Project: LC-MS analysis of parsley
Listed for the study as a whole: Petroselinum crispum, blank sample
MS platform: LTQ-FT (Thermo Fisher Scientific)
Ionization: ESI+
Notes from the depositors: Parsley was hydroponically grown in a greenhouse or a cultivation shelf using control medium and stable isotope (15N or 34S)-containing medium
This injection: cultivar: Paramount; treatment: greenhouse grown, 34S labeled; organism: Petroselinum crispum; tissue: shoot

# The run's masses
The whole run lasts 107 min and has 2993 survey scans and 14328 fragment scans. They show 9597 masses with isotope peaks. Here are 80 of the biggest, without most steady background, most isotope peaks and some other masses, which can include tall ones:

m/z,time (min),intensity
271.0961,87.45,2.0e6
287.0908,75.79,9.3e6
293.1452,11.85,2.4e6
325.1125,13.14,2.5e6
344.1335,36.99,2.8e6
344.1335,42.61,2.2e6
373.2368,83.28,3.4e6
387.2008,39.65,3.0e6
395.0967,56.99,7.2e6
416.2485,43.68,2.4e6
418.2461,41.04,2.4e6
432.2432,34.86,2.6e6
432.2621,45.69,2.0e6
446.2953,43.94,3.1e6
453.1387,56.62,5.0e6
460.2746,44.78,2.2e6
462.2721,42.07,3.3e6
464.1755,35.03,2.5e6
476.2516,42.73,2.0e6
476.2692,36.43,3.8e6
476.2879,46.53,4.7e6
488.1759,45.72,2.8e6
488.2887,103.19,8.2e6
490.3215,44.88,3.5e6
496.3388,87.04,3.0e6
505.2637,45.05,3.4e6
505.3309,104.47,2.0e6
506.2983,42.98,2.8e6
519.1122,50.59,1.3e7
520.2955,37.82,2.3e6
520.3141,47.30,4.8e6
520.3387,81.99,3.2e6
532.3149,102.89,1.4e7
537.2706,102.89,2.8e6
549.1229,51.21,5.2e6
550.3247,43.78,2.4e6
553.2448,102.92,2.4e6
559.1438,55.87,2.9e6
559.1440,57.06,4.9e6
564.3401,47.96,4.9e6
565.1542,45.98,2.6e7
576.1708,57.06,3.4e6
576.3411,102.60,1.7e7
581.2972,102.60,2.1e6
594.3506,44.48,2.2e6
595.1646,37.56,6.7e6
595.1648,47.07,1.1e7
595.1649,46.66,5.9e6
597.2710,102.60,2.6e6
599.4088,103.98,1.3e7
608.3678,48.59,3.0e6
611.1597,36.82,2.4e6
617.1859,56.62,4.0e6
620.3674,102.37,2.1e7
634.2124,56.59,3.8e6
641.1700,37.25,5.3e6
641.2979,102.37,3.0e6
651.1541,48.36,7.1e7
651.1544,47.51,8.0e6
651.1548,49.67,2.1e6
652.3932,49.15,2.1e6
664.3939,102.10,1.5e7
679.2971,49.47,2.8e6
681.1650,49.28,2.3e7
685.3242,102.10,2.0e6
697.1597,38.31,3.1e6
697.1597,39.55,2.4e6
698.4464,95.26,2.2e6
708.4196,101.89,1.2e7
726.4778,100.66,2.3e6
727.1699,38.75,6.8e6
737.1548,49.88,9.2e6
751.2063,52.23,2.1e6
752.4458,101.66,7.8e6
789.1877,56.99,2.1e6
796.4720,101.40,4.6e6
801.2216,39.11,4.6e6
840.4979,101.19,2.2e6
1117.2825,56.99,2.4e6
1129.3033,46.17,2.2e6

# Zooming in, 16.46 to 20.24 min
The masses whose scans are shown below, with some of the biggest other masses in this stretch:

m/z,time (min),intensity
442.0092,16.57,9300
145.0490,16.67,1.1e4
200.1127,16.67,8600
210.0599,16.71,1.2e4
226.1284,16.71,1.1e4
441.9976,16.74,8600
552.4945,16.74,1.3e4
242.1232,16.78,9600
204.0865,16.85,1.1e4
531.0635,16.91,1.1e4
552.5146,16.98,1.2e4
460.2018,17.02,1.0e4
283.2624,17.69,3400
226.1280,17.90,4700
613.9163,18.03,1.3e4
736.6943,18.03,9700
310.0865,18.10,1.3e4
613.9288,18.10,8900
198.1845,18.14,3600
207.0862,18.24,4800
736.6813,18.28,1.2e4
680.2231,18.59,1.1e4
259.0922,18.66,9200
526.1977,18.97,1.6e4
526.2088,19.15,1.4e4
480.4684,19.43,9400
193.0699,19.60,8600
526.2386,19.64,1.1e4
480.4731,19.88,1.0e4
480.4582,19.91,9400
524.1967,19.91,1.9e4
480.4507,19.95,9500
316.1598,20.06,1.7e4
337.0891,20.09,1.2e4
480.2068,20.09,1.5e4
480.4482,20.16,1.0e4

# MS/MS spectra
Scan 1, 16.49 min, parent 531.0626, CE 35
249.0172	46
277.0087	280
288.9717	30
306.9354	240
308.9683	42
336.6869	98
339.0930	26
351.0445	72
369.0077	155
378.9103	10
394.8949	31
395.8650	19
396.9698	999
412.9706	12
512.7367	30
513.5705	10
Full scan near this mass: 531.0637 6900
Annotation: Reads as inorganic or metal-containing ion.

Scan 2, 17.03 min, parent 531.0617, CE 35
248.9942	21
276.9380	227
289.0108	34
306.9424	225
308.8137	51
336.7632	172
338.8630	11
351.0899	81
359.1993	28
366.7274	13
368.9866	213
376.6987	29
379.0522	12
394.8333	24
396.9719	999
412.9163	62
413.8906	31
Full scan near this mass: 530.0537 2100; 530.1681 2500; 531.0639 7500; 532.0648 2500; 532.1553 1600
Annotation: Reads as inorganic or metal-containing ion.

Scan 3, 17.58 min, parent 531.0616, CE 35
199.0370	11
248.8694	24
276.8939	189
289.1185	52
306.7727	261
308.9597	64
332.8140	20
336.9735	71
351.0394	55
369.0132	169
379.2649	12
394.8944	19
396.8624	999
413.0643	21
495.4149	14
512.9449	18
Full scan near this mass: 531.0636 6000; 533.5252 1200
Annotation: Reads as inorganic or metal-containing ion.

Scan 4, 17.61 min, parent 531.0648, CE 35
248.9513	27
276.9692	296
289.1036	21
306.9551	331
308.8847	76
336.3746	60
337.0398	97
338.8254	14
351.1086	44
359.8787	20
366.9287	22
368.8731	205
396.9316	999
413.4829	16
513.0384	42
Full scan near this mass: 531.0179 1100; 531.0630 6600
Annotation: Reads as inorganic or metal-containing ion.

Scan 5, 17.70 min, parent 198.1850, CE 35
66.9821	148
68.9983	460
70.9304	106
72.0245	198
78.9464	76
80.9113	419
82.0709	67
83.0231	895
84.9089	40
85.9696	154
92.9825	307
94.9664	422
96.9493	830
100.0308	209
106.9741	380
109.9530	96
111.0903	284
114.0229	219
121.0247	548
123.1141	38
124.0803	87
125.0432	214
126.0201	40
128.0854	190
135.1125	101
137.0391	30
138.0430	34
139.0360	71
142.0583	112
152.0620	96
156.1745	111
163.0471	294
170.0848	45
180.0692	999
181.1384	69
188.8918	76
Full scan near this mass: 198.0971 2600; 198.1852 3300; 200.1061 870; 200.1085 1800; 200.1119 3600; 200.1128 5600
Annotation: Neutral losses: C2H2O to 156.1745.

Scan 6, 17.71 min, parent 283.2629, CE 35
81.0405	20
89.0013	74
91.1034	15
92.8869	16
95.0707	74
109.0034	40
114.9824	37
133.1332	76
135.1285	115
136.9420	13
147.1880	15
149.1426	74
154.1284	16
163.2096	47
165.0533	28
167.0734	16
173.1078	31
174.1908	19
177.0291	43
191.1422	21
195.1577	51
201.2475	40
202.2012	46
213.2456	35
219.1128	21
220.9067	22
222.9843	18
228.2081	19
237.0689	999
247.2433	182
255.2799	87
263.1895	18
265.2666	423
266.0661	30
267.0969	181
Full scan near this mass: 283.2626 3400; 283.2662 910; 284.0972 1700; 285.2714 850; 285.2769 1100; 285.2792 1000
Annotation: Ion formula probably C18H35O2+. Much of the strong signal is not assigned to this ion.

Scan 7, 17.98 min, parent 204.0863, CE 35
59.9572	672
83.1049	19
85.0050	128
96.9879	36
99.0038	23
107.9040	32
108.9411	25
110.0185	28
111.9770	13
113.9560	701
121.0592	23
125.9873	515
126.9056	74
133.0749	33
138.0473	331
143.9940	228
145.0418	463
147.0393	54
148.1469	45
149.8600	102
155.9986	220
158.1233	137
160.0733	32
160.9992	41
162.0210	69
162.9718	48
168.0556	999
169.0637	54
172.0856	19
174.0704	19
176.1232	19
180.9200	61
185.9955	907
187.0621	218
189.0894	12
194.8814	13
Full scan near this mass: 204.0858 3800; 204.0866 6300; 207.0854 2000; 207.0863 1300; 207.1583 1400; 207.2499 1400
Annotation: Composition C8H14NO5+; not identified further. This scan alone may not settle the call. Much of the strong signal is not assigned to this ion.

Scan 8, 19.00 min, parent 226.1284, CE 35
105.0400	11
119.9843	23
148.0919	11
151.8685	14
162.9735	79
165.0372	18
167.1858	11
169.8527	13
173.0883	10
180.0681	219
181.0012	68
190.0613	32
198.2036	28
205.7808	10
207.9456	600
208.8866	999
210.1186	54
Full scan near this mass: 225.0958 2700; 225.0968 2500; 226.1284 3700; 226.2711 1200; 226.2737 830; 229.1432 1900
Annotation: Ion formula probably C8H20NO6+. Another ion of the same compound would help confirm this. Much of the strong signal is not assigned to this ion.

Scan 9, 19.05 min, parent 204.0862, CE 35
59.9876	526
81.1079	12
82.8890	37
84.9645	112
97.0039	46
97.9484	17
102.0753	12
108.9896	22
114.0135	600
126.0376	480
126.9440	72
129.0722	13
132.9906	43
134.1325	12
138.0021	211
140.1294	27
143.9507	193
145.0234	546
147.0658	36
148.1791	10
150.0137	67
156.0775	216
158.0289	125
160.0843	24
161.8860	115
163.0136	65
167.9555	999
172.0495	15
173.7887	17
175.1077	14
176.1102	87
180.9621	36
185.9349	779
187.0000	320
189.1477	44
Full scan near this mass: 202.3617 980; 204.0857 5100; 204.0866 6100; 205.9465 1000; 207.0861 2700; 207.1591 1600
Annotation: Composition C8H14NO5+; not identified further. This scan alone may not settle the call. Much of the strong signal is not assigned to this ion.

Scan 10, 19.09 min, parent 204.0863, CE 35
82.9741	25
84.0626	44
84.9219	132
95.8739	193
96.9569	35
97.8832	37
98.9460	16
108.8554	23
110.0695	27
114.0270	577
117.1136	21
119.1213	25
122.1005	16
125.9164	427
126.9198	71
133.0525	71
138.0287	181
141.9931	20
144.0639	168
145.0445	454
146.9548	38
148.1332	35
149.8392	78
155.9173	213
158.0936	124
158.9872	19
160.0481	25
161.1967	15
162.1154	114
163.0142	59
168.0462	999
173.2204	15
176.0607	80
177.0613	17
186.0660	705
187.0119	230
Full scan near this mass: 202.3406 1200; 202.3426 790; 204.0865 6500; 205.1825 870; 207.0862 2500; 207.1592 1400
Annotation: Composition C8H14NO5+; not identified further. This scan alone may not settle the call. Much of the strong signal is not assigned to this ion.

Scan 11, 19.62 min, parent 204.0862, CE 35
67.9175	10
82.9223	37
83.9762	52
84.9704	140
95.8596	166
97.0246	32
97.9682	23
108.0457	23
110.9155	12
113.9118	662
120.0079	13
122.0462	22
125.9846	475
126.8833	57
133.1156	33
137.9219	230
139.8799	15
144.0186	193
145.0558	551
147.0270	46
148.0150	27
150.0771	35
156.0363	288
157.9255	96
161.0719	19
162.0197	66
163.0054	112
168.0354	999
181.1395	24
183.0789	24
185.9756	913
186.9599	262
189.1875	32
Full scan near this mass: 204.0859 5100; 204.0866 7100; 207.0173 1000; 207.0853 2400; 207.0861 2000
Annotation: Ion formula probably C8H14NO5+. Another ion of the same compound would help confirm this. Much of the strong signal is not assigned to this ion.

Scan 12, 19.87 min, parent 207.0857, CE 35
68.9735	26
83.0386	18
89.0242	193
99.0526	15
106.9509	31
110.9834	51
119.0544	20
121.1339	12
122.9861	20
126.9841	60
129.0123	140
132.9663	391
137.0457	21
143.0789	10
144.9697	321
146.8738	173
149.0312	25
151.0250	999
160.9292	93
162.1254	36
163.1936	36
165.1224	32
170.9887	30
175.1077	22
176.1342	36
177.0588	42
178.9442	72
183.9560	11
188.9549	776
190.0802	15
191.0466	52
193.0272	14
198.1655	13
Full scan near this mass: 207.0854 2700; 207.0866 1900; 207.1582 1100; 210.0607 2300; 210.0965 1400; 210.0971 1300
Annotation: Ion formula probably C8H15O6+. This scan alone may not settle the call. Much of the strong signal is not assigned to this ion. The spectrum may be mixed.

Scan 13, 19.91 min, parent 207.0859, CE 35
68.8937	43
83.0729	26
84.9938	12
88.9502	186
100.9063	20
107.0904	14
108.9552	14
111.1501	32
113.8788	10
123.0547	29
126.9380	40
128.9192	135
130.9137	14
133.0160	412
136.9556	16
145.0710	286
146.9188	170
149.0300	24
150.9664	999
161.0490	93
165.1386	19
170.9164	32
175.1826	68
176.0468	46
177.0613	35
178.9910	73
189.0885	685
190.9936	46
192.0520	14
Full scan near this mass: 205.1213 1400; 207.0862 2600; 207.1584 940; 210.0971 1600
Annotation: Composition C8H15O6+; not identified further. This scan alone may not settle the call. Much of the strong signal is not assigned to this ion.

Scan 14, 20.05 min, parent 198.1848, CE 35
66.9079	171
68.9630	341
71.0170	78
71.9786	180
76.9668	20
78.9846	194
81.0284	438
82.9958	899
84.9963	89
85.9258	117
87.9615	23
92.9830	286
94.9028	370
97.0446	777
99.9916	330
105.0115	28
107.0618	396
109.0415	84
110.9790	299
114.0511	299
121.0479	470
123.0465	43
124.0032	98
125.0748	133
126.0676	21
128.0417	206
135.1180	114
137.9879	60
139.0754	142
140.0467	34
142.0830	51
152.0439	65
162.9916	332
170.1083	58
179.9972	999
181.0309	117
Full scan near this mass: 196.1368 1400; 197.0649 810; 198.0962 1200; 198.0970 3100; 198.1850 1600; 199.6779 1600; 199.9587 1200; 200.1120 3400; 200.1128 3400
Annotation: Ion formula probably C12H24NO+. Much of the strong signal is not assigned to this ion. The spectrum may be mixed.

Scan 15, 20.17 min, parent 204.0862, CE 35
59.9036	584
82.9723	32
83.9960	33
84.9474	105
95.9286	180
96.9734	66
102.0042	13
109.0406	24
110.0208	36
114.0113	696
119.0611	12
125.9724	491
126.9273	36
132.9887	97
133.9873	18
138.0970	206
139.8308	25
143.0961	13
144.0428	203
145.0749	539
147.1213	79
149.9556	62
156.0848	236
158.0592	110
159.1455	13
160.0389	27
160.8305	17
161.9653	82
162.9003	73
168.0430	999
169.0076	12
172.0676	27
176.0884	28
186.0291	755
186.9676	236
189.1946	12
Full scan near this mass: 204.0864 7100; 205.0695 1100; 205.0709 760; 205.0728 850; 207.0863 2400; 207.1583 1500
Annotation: Composition C8H14NO5+; not identified further. This scan alone may not settle the call. Much of the strong signal is not assigned to this ion.

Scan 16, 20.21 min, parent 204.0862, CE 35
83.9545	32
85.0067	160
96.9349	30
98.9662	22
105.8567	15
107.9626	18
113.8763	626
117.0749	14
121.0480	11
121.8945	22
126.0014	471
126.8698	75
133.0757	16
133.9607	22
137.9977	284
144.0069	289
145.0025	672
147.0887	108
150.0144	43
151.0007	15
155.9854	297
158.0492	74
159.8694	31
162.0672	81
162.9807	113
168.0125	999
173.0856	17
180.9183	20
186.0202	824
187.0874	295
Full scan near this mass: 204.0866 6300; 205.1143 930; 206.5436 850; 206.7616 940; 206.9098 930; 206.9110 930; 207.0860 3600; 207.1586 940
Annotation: Composition C8H14NO5+; not identified further. This scan alone may not settle the call. Much of the strong signal is not assigned to this ion.

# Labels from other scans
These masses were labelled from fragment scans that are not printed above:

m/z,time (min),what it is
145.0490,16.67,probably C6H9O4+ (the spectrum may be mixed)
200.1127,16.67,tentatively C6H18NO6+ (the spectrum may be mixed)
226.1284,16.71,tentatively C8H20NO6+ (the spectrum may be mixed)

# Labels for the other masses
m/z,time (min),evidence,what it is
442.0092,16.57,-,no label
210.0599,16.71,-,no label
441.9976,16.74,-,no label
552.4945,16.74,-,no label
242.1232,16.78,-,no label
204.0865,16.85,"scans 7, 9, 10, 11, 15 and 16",probably C8H14NO5+ (the spectrum may be mixed)
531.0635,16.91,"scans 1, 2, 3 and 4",probably an inorganic or metal-containing ion
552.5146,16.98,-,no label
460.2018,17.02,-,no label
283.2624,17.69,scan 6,tentatively C18H35O2+ (the spectrum may be mixed)
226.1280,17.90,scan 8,tentatively C8H20NO6+ (the spectrum may be mixed)
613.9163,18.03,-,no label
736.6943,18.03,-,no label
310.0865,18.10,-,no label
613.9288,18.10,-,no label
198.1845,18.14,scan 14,tentatively C12H24NO+ (the spectrum may be mixed)
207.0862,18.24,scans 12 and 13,tentatively C8H15O6+ (the spectrum may be mixed)
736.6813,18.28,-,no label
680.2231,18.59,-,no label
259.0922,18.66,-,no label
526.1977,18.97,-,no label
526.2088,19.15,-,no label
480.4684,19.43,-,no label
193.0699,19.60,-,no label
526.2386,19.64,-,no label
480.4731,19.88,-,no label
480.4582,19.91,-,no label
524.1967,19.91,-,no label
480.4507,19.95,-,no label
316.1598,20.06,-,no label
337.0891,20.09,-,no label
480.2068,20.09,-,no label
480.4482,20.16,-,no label